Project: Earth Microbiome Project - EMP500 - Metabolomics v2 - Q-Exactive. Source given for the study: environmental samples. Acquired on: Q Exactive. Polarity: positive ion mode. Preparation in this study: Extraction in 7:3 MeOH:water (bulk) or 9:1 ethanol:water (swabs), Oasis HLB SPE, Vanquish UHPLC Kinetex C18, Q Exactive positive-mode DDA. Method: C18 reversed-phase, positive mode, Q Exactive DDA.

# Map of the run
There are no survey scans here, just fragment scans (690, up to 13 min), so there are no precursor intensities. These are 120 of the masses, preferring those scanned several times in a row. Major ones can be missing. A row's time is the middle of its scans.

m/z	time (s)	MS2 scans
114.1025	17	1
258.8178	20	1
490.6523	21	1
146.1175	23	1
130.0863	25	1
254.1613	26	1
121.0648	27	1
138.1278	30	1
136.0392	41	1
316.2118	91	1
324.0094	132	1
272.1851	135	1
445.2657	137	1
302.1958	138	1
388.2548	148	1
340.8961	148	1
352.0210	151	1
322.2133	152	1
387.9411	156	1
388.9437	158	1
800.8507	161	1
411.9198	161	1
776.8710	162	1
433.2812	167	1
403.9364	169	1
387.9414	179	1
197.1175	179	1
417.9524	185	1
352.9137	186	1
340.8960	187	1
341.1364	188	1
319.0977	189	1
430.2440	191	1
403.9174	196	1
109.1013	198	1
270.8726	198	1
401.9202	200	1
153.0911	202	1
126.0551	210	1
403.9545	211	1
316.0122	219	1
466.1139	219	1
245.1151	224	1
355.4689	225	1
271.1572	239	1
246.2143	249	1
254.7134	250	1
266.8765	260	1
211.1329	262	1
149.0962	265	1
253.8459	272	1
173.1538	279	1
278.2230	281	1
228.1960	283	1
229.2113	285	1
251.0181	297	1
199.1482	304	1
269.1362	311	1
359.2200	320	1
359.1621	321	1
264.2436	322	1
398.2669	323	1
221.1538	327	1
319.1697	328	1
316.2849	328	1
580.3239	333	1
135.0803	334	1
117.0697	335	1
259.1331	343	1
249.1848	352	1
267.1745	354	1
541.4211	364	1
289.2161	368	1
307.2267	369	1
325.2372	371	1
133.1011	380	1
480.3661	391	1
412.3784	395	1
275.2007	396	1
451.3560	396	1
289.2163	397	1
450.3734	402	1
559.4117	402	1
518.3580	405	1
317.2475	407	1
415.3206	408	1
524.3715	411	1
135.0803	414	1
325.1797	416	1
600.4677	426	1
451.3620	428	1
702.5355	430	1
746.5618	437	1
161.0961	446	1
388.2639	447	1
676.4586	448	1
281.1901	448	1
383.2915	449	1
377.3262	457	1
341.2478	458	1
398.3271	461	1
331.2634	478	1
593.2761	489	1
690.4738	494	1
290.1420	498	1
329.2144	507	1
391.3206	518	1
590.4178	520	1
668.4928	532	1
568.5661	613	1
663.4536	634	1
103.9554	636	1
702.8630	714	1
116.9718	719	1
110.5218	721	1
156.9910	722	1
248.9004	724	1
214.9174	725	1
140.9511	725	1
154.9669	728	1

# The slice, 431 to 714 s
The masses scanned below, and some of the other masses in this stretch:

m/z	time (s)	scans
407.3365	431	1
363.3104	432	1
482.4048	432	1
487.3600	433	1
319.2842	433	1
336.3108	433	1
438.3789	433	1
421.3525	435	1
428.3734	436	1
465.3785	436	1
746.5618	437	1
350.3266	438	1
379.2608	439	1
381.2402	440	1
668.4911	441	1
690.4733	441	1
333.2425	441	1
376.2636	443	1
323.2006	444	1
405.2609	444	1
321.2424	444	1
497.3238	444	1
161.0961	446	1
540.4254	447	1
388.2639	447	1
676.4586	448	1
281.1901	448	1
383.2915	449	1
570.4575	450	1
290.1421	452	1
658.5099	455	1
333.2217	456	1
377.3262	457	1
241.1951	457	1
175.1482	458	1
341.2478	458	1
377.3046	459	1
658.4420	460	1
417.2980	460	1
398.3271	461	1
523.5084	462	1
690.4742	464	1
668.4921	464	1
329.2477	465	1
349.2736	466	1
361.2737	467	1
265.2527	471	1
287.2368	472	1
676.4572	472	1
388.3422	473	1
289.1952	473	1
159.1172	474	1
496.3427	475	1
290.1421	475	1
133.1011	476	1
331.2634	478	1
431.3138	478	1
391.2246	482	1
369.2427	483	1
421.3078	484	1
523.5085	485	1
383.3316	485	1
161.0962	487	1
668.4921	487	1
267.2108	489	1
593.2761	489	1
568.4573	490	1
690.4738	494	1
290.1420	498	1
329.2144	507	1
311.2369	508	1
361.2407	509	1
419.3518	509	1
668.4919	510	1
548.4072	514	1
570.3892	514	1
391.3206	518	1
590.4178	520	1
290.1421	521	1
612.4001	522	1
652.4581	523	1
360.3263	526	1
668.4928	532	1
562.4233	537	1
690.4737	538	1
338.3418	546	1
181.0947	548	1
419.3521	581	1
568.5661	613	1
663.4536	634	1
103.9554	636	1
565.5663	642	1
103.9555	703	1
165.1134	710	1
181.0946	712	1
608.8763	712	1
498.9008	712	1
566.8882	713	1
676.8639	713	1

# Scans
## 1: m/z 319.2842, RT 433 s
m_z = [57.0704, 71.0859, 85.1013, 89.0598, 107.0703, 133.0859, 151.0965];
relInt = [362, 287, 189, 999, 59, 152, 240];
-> Neutral formula C18H38O4 ([M+H]+); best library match Triethylene Glycol Monododecyl Ether, SMILES C(COCCOCCCCCCCCCCCC)OCCO. The spectrum does not place double bonds or branches.
Peak formulas, by exact mass:
  57.0704 = C4H9+
  71.0859 = C5H11+
  85.1013 = C6H13+
  107.0703 = C4H11O3+
  151.0965 = C6H15O4+

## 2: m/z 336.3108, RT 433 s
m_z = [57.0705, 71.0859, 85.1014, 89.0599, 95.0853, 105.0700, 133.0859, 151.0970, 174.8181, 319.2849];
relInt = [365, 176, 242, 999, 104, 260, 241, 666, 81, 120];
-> Comes out with scan 1, and the two masses fit one molecule, C18H38O4, as [M+H]+ there and [M+NH4]+ here. [M+NH4]+ of C18H38O4; probably Triethylene Glycol Monododecyl Ether, CCCCCCCCCCCCOCCOCCOCCO or a near isomer. (p = 0.77).
Peak formulas, by exact mass:
  57.0705 = C4H9+
  71.0859 = C5H11+
  85.1014 = C6H13+
  95.0853 = C7H11+
  105.0700 = C8H9+
  151.0970 = C6H15O4+
  319.2849 = C18H39O4+ (loss of NH3)

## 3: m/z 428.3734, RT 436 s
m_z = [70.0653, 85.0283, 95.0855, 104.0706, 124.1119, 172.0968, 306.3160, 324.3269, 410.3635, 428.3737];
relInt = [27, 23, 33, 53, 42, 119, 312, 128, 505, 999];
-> Ion formula C25H50NO4+; adduct and structure open. (p = 0.96).
Peak formulas, by exact mass:
  70.0653 = C4H8N+
  85.0283 = C4H5O2+
  95.0855 = C7H11+
  104.0706 = C4H10NO2+
  124.1119 = C8H14N+
  172.0968 = C8H14NO3+
  306.3160 = C21H40N+
  324.3269 = C21H42NO+
  410.3635 = C25H48NO3+ (loss of H2O)
  428.3737 = C25H50NO4+ (precursor)

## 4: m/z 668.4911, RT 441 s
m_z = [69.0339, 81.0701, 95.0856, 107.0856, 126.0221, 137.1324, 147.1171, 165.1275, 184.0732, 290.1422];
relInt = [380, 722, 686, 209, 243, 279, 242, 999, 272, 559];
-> Low-mass fragments fit 165.1275 C11H17O+, 147.1171 C11H15+, 137.1324 C10H17+, 107.0856 C8H11+, 95.0856 C7H11+, 81.0701 C6H9+, 69.0339 C4H5O+.

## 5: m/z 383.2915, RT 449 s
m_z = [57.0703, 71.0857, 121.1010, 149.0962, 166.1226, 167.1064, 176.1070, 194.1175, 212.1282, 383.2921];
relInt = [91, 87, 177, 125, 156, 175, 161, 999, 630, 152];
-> Likely formula C21H35NO4 ([M+NH4]+, ion C21H39N2O4+). (p = 0.97).
Peak formulas, by exact mass:
  57.0703 = C4H9+
  71.0857 = C5H11+
  121.1010 = C9H13+
  149.0962 = C10H13O+
  166.1226 = C10H16NO+
  167.1064 = C10H15O2+
  176.1070 = C11H14NO+
  194.1175 = C11H16NO2+
  212.1282 = C11H18NO3+
  383.2921 = C21H39N2O4+ (precursor)

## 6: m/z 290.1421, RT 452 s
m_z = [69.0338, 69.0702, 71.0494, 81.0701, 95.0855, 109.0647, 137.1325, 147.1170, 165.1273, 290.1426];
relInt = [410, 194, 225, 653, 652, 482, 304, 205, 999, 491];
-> Likely formula C13H23NO4S ([M+H]+, ion C13H24NO4S+). (p = 0.85).
Peak formulas, by exact mass:
  69.0338 = C4H5O+
  69.0702 = C5H9+
  71.0494 = C4H7O+
  81.0701 = C6H9+
  95.0855 = C7H11+
  109.0647 = C7H9O+
  137.1325 = C10H17+
  147.1170 = C11H15+
  165.1273 = C11H17O+
  290.1426 = C13H24NO4S+ (precursor)

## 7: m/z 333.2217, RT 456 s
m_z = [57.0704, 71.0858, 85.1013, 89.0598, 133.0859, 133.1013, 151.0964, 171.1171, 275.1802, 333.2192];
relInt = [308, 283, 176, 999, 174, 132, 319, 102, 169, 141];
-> Low-mass fragments fit 171.1171 C13H15+, 133.1013 C10H13+, 133.0859 C6H13O3+, 89.0598 C4H9O2+, 85.1013 C6H13+, 71.0858 C5H11+, 57.0704 C4H9+.

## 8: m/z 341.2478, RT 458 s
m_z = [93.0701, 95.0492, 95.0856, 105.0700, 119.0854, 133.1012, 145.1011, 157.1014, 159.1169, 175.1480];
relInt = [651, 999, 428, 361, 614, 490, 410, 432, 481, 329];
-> Ion formula C23H33O2+; adduct and structure open. (p = 1.00).
Peak formulas, by exact mass:
  93.0701 = C7H9+
  95.0492 = C6H7O+
  95.0856 = C7H11+
  105.0700 = C8H9+
  119.0854 = C9H11+
  133.1012 = C10H13+
  145.1011 = C11H13+
  157.1014 = C12H13+
  159.1169 = C12H15+
  175.1480 = C13H19+

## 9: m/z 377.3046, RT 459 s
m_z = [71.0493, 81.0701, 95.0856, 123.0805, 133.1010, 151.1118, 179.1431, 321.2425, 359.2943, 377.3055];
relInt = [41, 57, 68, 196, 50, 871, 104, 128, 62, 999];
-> Ion formula C24H41O3+; adduct and structure open. (p = 0.99).
Peak formulas, by exact mass:
  71.0493 = C4H7O+
  81.0701 = C6H9+
  95.0856 = C7H11+
  123.0805 = C8H11O+
  133.1010 = C10H13+
  151.1118 = C10H15O+
  179.1431 = C12H19O+
  321.2425 = C20H33O3+ (loss of C4H8)
  359.2943 = C24H39O2+ (loss of H2O)
  377.3055 = C24H41O3+ (precursor)

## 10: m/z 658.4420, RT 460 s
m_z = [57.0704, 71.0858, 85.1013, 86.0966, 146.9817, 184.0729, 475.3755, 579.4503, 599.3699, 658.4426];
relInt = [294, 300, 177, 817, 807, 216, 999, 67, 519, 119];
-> Likely formula C33H66NO8P ([M+Na]+, ion C33H66NNaO8P+). (p = 0.95).
Peak formulas, by exact mass:
  57.0704 = C4H9+
  71.0858 = C5H11+
  85.1013 = C6H13+
  86.0966 = C5H12N+
  146.9817 = C2H5NaO4P+
  475.3755 = C28H52NaO4+
  599.3699 = C30H57NaO8P+ (loss of C3H9N)
  658.4426 = C33H66NNaO8P+ (precursor)

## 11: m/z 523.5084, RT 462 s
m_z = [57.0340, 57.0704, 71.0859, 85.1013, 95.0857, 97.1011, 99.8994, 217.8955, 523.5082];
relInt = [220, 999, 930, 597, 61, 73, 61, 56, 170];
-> Best ion formula, uncertain: C34H67O3+. (p = 0.62).
Peak formulas, by exact mass:
  57.0340 = C3H5O+
  57.0704 = C4H9+
  71.0859 = C5H11+
  85.1013 = C6H13+
  95.0857 = C7H11+
  97.1011 = C7H13+
  523.5082 = C34H67O3+ (precursor)

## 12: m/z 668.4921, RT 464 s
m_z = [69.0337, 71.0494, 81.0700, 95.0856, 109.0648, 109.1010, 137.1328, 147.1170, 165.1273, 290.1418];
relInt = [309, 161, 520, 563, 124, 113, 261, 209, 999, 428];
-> Low-mass fragments fit 165.1273 C11H17O+, 147.1170 C11H15+, 137.1328 C10H17+, 109.1010 C8H13+, 109.0648 C7H9O+, 95.0856 C7H11+, 81.0700 C6H9+, 71.0494 C4H7O+, 69.0337 C4H5O+. Ranked ion formulas (unconfirmed): C38H70NO6S+, score 0.13.

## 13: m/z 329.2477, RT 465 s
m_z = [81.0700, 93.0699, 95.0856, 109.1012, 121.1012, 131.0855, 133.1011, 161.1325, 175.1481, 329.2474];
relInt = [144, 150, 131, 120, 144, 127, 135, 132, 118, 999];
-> Ion formula C22H33O2+; adduct and structure open. (p = 1.00). Likely class: Fatty Acyls.
Peak formulas, by exact mass:
  81.0700 = C6H9+
  93.0699 = C7H9+
  95.0856 = C7H11+
  109.1012 = C8H13+
  121.1012 = C9H13+
  131.0855 = C10H11+
  133.1011 = C10H13+
  161.1325 = C12H17+
  175.1481 = C13H19+
  329.2474 = C22H33O2+ (precursor)

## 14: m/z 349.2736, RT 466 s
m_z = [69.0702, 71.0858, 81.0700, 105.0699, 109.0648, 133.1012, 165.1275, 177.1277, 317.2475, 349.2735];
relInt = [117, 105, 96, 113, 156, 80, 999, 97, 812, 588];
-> Ion formula C22H37O3+; adduct and structure open. (p = 0.99).
Peak formulas, by exact mass:
  69.0702 = C5H9+
  71.0858 = C5H11+
  81.0700 = C6H9+
  105.0699 = C8H9+
  109.0648 = C7H9O+
  133.1012 = C10H13+
  165.1275 = C11H17O+
  177.1277 = C12H17O+
  317.2475 = C21H33O2+ (loss of CH4O)
  349.2735 = C22H37O3+ (precursor)

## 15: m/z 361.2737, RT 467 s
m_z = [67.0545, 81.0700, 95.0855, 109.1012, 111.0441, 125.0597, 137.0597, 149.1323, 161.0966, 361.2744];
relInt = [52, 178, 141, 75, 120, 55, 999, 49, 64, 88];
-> Ion formula C23H37O3+; adduct and structure open. (p = 0.99).
Peak formulas, by exact mass:
  67.0545 = C5H7+
  81.0700 = C6H9+
  95.0855 = C7H11+
  109.1012 = C8H13+
  111.0441 = C6H7O2+
  125.0597 = C7H9O2+
  137.0597 = C8H9O2+
  149.1323 = C11H17+
  161.0966 = C11H13O+
  361.2744 = C23H37O3+ (precursor)

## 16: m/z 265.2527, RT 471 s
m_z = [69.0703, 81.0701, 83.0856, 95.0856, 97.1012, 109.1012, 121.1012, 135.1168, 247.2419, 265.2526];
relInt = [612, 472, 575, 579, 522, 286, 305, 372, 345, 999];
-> Ion formula C18H33O+; adduct and structure open. (p = 1.00).
Peak formulas, by exact mass:
  69.0703 = C5H9+
  81.0701 = C6H9+
  83.0856 = C6H11+
  95.0856 = C7H11+
  97.1012 = C7H13+
  109.1012 = C8H13+
  121.1012 = C9H13+
  135.1168 = C10H15+
  247.2419 = C18H31+ (loss of H2O)
  265.2526 = C18H33O+ (precursor)

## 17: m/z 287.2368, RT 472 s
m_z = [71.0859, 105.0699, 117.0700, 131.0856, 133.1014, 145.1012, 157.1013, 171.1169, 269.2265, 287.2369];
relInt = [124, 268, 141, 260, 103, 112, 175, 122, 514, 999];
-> Ion formula C20H31O+; adduct and structure open. (p = 1.00).
Peak formulas, by exact mass:
  71.0859 = C5H11+
  105.0699 = C8H9+
  117.0700 = C9H9+
  131.0856 = C10H11+
  133.1014 = C10H13+
  145.1012 = C11H13+
  157.1013 = C12H13+
  171.1169 = C13H15+
  269.2265 = C20H29+ (loss of H2O)
  287.2369 = C20H31O+ (precursor)

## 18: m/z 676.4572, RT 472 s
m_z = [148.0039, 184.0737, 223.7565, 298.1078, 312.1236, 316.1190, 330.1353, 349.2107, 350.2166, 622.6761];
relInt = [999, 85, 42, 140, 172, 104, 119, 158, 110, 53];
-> Best ion formula, uncertain: C37H67NNaO6S+. (p = 0.52).
Peak formulas, by exact mass:
  330.1353 = C13H25NNaO5S+

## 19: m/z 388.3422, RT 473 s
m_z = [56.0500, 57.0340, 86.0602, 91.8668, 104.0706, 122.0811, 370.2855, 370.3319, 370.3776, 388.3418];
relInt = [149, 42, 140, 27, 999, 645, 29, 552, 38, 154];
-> Likely formula C22H45NO4 ([M+H]+, ion C22H46NO4+). (p = 0.98).
Ranked candidates for C22H45NO4 [M+H]+:
  [bis(2-hydroxyethyl)amino] octadecanoate, CCCCCCCCCCCCCCCCCC(=O)ON(CCO)CCO (17%)
  [2-amino-3-hydroxy-2-(hydroxymethyl)propyl] octadecanoate, CCCCCCCCCCCCCCCCCC(=O)OCC(N)(CO)CO (15%)
  none of these (68%)
Peak formulas, by exact mass:
  56.0500 = C3H6N+
  57.0340 = C3H5O+
  86.0602 = C4H8NO+
  104.0706 = C4H10NO2+
  122.0811 = C4H12NO3+
  370.3319 = C22H44NO3+ (loss of H2O)
  388.3418 = C22H46NO4+ (precursor)

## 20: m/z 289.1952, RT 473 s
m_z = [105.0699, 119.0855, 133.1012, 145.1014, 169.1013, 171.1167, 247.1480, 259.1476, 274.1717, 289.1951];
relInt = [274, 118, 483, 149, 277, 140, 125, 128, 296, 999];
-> Best ion formula, uncertain: C22H25+. (p = 0.69).
Peak formulas, by exact mass:
  105.0699 = C8H9+
  119.0855 = C9H11+
  133.1012 = C10H13+
  145.1014 = C11H13+
  169.1013 = C13H13+
  171.1167 = C13H15+
  247.1480 = C19H19+ (loss of C3H6)
  259.1476 = C20H19+ (loss of C2H6)
  274.1717 = C21H22+•
  289.1951 = C22H25+ (precursor)

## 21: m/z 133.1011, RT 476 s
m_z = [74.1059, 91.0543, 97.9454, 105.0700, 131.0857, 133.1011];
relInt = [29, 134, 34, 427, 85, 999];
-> Ion formula C10H13+; adduct and structure open. (p = 1.00).
Peak formulas, by exact mass:
  91.0543 = C7H7+ (loss of C3H6)
  105.0700 = C8H9+ (loss of C2H4)
  133.1011 = C10H13+ (precursor)

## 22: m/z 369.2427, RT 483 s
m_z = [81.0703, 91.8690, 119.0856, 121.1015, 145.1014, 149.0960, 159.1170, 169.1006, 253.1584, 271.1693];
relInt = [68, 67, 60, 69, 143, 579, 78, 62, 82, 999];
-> Best ion formula, uncertain: C24H33O3+. (p = 0.62).
Peak formulas, by exact mass:
  81.0703 = C6H9+
  119.0856 = C9H11+
  121.1015 = C9H13+
  145.1014 = C11H13+
  149.0960 = C10H13O+
  159.1170 = C12H15+
  169.1006 = C13H13+
  253.1584 = C18H21O+
  271.1693 = C18H23O2+ (loss of C6H10O)

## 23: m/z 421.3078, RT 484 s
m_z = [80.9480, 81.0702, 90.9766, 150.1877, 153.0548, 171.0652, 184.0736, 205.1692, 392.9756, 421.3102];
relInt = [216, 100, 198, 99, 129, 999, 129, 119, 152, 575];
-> Ion formula C27H42NaO2+; adduct and structure open. This ion alone may not settle the call.

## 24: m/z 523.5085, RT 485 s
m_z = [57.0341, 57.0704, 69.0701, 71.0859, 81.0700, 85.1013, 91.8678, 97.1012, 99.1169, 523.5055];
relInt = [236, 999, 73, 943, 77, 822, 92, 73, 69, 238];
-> Best ion formula, uncertain: C34H67O3+. (p = 0.62).
Peak formulas, by exact mass:
  57.0341 = C3H5O+
  57.0704 = C4H9+
  69.0701 = C5H9+
  71.0859 = C5H11+
  81.0700 = C6H9+
  85.1013 = C6H13+
  97.1012 = C7H13+
  99.1169 = C7H15+
  523.5055 = C34H67O3+ (precursor)

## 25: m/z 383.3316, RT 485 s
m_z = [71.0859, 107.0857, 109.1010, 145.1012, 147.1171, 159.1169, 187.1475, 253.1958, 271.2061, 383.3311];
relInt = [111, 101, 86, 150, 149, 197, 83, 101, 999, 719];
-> Ion formula C27H43O+; adduct and structure open. (p = 0.98).
Peak formulas, by exact mass:
  71.0859 = C5H11+
  107.0857 = C8H11+
  109.1010 = C8H13+
  145.1012 = C11H13+
  147.1171 = C11H15+
  159.1169 = C12H15+
  187.1475 = C14H19+
  253.1958 = C19H25+
  271.2061 = C19H27O+
  383.3311 = C27H43O+ (precursor)

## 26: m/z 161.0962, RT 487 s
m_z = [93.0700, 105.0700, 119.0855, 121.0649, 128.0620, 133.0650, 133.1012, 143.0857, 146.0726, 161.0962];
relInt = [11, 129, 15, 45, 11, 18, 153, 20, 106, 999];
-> Ion formula C11H13O+; adduct and structure open. (p = 1.00).
Peak formulas, by exact mass:
  93.0700 = C7H9+ (loss of C4H4O)
  105.0700 = C8H9+ (loss of C3H4O)
  119.0855 = C9H11+ (loss of C2H2O)
  121.0649 = C8H9O+ (loss of C3H4)
  133.0650 = C9H9O+ (loss of C2H4)
  133.1012 = C10H13+ (loss of CO)
  143.0857 = C11H11+ (loss of H2O)
  146.0726 = C10H10O+•
  161.0962 = C11H13O+ (precursor)

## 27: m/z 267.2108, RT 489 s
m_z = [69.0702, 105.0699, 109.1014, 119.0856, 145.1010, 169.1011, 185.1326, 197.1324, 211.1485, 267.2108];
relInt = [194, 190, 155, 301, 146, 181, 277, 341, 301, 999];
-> Ion formula C20H27+; adduct and structure open. (p = 0.99).
Peak formulas, by exact mass:
  69.0702 = C5H9+
  105.0699 = C8H9+
  109.1014 = C8H13+
  119.0856 = C9H11+
  145.1010 = C11H13+
  169.1011 = C13H13+ (loss of C7H14)
  185.1326 = C14H17+ (loss of C6H10)
  197.1324 = C15H17+ (loss of C5H10)
  211.1485 = C16H19+ (loss of C4H8)
  267.2108 = C20H27+ (precursor)

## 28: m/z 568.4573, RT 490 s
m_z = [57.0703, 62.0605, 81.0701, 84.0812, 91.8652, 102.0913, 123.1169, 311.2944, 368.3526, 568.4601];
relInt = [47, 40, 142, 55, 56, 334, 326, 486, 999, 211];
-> Ion formula C33H62NO6+; adduct and structure open. (p = 0.99).
Peak formulas, by exact mass:
  57.0703 = C4H9+
  81.0701 = C6H9+
  84.0812 = C5H10N+
  102.0913 = C5H12NO+
  123.1169 = C9H15+
  311.2944 = C20H39O2+
  368.3526 = C23H46NO2+
  568.4601 = C33H62NO6+ (precursor)

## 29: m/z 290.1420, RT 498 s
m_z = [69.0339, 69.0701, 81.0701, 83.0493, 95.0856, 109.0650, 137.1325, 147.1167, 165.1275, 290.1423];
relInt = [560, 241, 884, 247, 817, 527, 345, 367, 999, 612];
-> Likely formula C13H23NO4S ([M+H]+, ion C13H24NO4S+). (p = 0.85).
Peak formulas, by exact mass:
  69.0339 = C4H5O+
  69.0701 = C5H9+
  81.0701 = C6H9+
  83.0493 = C5H7O+
  95.0856 = C7H11+
  109.0650 = C7H9O+
  137.1325 = C10H17+
  147.1167 = C11H15+
  165.1275 = C11H17O+
  290.1423 = C13H24NO4S+ (precursor)

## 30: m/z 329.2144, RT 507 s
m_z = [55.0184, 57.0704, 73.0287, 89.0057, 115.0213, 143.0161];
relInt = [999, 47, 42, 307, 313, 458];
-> Level 4: C18H33O3S+.
Peak formulas, by exact mass:
  55.0184 = C3H3O+
  57.0704 = C4H9+
  73.0287 = C3H5O2+
  89.0057 = C3H5OS+
  115.0213 = C5H7OS+
  143.0161 = C6H7O2S+

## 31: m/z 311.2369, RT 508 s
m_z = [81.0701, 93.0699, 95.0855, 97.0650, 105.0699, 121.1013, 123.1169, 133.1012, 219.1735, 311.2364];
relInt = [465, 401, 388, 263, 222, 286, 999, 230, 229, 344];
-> Ion formula C22H31O+; adduct and structure open. (p = 0.99).
Peak formulas, by exact mass:
  81.0701 = C6H9+
  93.0699 = C7H9+
  95.0855 = C7H11+
  97.0650 = C6H9O+
  105.0699 = C8H9+
  121.1013 = C9H13+
  123.1169 = C9H15+
  133.1012 = C10H13+
  219.1735 = C15H23O+ (loss of C7H8)
  311.2364 = C22H31O+ (precursor)

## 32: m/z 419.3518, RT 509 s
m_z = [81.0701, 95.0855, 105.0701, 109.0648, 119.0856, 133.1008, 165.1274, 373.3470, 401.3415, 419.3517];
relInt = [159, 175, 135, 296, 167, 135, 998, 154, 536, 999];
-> Ion formula C27H47O3+; adduct and structure open. (p = 0.99).
Peak formulas, by exact mass:
  81.0701 = C6H9+
  95.0855 = C7H11+
  105.0701 = C8H9+
  109.0648 = C7H9O+
  119.0856 = C9H11+
  133.1008 = C10H13+
  165.1274 = C11H17O+
  373.3470 = C26H45O+ (loss of CH2O2)
  401.3415 = C27H45O2+ (loss of H2O)
  419.3517 = C27H47O3+ (precursor)

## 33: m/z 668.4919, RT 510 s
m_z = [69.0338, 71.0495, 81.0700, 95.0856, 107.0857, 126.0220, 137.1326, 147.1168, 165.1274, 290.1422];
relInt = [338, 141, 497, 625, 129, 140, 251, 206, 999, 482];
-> Low-mass fragments fit 165.1274 C11H17O+, 147.1168 C11H15+, 137.1326 C10H17+, 107.0857 C8H11+, 95.0856 C7H11+, 81.0700 C6H9+, 71.0495 C4H7O+, 69.0338 C4H5O+. Ranked ion formulas (unconfirmed): C38H70NO6S+, score 0.16.

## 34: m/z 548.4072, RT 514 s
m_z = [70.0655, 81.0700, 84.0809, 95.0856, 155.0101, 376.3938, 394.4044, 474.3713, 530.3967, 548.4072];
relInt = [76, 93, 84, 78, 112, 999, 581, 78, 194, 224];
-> [M+H]+ of LPE O-24:2, C29H58NO6P. (p = 0.92).
Peak formulas, by exact mass:
  70.0655 = C4H8N+
  81.0700 = C6H9+
  84.0809 = C5H10N+
  95.0856 = C7H11+
  155.0101 = C3H8O5P+
  376.3938 = C26H50N+
  394.4044 = C26H52NO+
  474.3713 = C26H53NO4P+ (loss of C3H6O2)
  530.3967 = C29H57NO5P+ (loss of H2O)
  548.4072 = C29H59NO6P+ (precursor)

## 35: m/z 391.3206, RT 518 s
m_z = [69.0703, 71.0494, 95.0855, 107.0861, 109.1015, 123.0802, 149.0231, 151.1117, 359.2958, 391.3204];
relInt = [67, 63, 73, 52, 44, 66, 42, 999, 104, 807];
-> Best ion formula, uncertain: C25H43O3+. (p = 0.83).
Peak formulas, by exact mass:
  69.0703 = C5H9+
  71.0494 = C4H7O+
  95.0855 = C7H11+
  107.0861 = C8H11+
  109.1015 = C8H13+
  123.0802 = C8H11O+
  151.1117 = C10H15O+
  391.3204 = C25H43O3+ (precursor)

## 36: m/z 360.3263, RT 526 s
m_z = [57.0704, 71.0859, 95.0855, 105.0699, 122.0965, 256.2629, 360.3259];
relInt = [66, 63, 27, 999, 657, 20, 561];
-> Likely formula C24H41NO ([M+H]+, ion C24H42NO+). (p = 0.99). Likely class: Fatty Acyls.
Peak formulas, by exact mass:
  57.0704 = C4H9+
  71.0859 = C5H11+
  105.0699 = C8H9+
  122.0965 = C8H12N+
  360.3259 = C24H42NO+ (precursor)

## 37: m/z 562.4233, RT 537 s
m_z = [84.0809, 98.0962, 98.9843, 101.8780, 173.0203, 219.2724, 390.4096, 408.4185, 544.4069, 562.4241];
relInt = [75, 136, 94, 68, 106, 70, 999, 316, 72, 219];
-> A weak lead: LPE O-25:2, C30H60NO6P, [M+H]+. (p = 0.75).
Peak formulas, by exact mass:
  84.0809 = C5H10N+
  98.0962 = C6H12N+
  98.9843 = H4O4P+
  173.0203 = C3H10O6P+
  390.4096 = C27H52N+
  562.4241 = C30H61NO6P+ (precursor)

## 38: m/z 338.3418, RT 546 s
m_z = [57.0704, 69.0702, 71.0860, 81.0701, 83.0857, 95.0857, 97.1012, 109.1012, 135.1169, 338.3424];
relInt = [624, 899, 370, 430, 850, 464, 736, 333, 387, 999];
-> C22H43NO, seen as [M+H]+: FA 22:1 amide. The chain is known only by its carbons and double bonds.
Peak formulas, by exact mass:
  57.0704 = C4H9+
  69.0702 = C5H9+
  71.0860 = C5H11+
  81.0701 = C6H9+
  83.0857 = C6H11+
  95.0857 = C7H11+
  97.1012 = C7H13+
  109.1012 = C8H13+
  135.1169 = C10H15+
  338.3424 = C22H44NO+ (precursor)

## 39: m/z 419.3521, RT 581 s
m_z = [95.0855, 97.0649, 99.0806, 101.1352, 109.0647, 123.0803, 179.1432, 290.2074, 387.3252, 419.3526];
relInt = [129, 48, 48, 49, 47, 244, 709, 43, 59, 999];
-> Ion formula C27H47O3+; adduct and structure open. (p = 0.93).
Peak formulas, by exact mass:
  95.0855 = C7H11+
  97.0649 = C6H9O+
  99.0806 = C6H11O+
  109.0647 = C7H9O+
  123.0803 = C8H11O+
  179.1432 = C12H19O+
  387.3252 = C26H43O2+ (loss of CH4O)
  419.3526 = C27H47O3+ (precursor)

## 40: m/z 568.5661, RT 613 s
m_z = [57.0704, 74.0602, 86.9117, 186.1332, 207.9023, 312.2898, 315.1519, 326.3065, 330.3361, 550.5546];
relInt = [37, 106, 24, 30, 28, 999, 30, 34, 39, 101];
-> Likely formula C36H73NO3 ([M+H]+, ion C36H74NO3+). (p = 0.99). Likely class: Fatty Acyls.
Peak formulas, by exact mass:
  74.0602 = C3H8NO+
  312.2898 = C19H38NO2+
  550.5546 = C36H72NO2+ (loss of H2O)

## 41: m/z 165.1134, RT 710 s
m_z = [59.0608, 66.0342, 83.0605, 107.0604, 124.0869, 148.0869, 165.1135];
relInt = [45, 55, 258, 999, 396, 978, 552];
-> Ion formula C8H13N4+; adduct and structure open. (p = 1.00).
Peak formulas, by exact mass:
  59.0608 = C2H7N2+
  66.0342 = C4H4N+ (loss of C4H9N3)
  83.0605 = C4H7N2+ (loss of C4H6N2)
  107.0604 = C6H7N2+ (loss of C2H6N2)
  124.0869 = C6H10N3+ (loss of C2H3N)
  148.0869 = C8H10N3+ (loss of NH3)
  165.1135 = C8H13N4+ (precursor)

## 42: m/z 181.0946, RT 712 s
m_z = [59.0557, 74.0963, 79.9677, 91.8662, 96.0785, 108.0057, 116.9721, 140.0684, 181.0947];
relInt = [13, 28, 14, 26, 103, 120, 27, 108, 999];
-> Likely formula C7H14N2O2 ([M+Na]+, ion C7H14N2NaO2+). (p = 0.96).
Ranked candidates for C7H14N2O2 [M+Na]+:
  N-(diethylcarbamoyl)acetamide, CCN(CC)C(=O)NC(C)=O (14%)
  none of these (86%)
Peak formulas, by exact mass:
  74.0963 = C4H12N+
  96.0785 = C4H11NNa+ (loss of C3H3NO2)
  108.0057 = C3H3NNaO2+ (loss of C4H11N)
  140.0684 = C5H11NNaO2+ (loss of C2H3N)
  181.0947 = C7H14N2NaO2+ (precursor)

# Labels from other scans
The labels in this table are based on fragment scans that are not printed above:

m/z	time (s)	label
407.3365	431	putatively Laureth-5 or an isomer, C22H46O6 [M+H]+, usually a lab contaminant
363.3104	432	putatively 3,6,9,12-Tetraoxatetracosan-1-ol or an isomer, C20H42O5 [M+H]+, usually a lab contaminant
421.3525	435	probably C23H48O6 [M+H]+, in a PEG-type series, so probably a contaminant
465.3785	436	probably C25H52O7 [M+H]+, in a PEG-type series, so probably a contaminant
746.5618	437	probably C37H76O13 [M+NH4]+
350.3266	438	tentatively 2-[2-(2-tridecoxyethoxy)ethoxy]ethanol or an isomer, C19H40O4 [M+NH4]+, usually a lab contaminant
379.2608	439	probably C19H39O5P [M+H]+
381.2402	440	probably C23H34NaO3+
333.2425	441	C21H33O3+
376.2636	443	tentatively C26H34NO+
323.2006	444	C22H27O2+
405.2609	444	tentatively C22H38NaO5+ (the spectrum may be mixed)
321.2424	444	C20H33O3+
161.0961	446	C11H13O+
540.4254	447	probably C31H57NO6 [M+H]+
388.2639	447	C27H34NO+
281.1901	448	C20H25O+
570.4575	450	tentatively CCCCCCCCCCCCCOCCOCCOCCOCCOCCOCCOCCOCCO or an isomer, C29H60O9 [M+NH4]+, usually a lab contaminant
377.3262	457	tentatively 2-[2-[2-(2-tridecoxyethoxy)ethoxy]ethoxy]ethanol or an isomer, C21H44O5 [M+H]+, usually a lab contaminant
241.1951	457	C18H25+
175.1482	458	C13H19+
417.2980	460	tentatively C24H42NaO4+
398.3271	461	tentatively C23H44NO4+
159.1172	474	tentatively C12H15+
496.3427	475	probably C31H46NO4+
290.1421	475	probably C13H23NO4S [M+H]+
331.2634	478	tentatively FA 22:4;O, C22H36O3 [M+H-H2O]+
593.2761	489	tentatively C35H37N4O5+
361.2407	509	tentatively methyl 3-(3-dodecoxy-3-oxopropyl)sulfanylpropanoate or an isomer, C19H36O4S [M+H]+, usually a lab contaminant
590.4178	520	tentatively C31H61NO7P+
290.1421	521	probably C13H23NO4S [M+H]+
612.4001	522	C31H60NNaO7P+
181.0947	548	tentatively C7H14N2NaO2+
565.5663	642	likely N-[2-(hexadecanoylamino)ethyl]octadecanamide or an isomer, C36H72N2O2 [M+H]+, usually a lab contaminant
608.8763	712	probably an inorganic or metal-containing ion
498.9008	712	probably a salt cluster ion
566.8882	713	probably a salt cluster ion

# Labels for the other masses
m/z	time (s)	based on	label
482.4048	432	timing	probably [M+NH4]+ of the molecule that gives 465.3785 (C25H52O7), in a PEG-type series, so probably a contaminant
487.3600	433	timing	probably [M+Na]+ of the molecule that gives 465.3785 (C25H52O7), in a PEG-type series, so probably a contaminant
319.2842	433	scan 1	putatively Triethylene Glycol Monododecyl Ether or an isomer, C18H38O4 [M+H]+, usually a lab contaminant
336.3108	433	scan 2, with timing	probably [M+NH4]+ of the molecule that gives 319.2842 (putatively Triethylene Glycol Monododecyl Ether or an isomer), usually a lab contaminant
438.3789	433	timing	probably [M+NH4]+ of the molecule that gives 421.3525 (C23H48O6), in a PEG-type series, so probably a contaminant
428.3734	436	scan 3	C25H50NO4+
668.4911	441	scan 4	not assigned
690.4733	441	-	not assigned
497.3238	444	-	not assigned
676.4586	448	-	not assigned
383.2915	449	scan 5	probably C21H35NO4 [M+NH4]+
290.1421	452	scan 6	probably C13H23NO4S [M+H]+
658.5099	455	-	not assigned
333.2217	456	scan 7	not assigned
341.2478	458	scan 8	C23H33O2+
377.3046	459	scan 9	C24H41O3+
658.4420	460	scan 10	probably C33H66NO8P [M+Na]+
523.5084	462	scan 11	tentatively C34H67O3+
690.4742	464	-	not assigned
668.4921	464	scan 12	not assigned
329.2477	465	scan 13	C22H33O2+
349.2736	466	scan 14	C22H37O3+
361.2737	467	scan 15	C23H37O3+
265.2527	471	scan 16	C18H33O+
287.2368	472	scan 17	C20H31O+
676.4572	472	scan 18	tentatively C37H67NNaO6S+
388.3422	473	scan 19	probably C22H45NO4 [M+H]+
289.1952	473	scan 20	tentatively C22H25+
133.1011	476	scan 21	C10H13+
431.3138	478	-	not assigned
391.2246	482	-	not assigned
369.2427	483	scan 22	tentatively C24H33O3+
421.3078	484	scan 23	probably C27H42NaO2+
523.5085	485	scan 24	tentatively C34H67O3+
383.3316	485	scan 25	C27H43O+
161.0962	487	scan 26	C11H13O+
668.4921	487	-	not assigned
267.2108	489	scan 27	C20H27+
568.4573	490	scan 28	C33H62NO6+
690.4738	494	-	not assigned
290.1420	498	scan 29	probably C13H23NO4S [M+H]+
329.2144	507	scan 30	C18H33O3S+
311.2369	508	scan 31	C22H31O+
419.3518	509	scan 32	C27H47O3+
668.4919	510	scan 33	not assigned
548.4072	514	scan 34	LPE O-24:2, C29H58NO6P [M+H]+
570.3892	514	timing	probably [M+Na]+ of the molecule that gives 548.4072 (LPE O-24:2)
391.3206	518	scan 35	tentatively C25H43O3+
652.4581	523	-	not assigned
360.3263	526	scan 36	probably C24H41NO [M+H]+
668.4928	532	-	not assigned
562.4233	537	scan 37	tentatively LPE O-25:2, C30H60NO6P [M+H]+
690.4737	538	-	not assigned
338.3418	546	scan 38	putatively FA 22:1 amide, C22H43NO [M+H]+, usually a lab contaminant
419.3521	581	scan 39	C27H47O3+
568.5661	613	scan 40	probably C36H73NO3 [M+H]+
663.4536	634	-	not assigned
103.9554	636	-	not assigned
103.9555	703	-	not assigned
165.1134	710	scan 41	C8H13N4+
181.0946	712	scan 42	probably C7H14N2O2 [M+Na]+
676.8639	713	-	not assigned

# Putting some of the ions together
- At 433 s, 2 masses probably come from one molecule, putatively Triethylene Glycol Monododecyl Ether or an isomer (C18H38O4), usually a lab contaminant: 319.2842 [M+H]+ and 336.3108 [M+NH4]+.
- At 435 s, 2 masses probably come from one molecule, C23H48O6, in a PEG-type series, so probably a contaminant: 421.3525 [M+H]+ and 438.3789 [M+NH4]+.
- At 436 s, 3 masses probably come from one molecule, C25H52O7, in a PEG-type series, so probably a contaminant: 465.3785 [M+H]+, 487.3600 [M+Na]+ and 482.4048 [M+NH4]+.
- At 514 s, 2 masses probably come from one molecule, LPE O-24:2 (C29H58NO6P): 548.4072 [M+H]+ and 570.3892 [M+Na]+.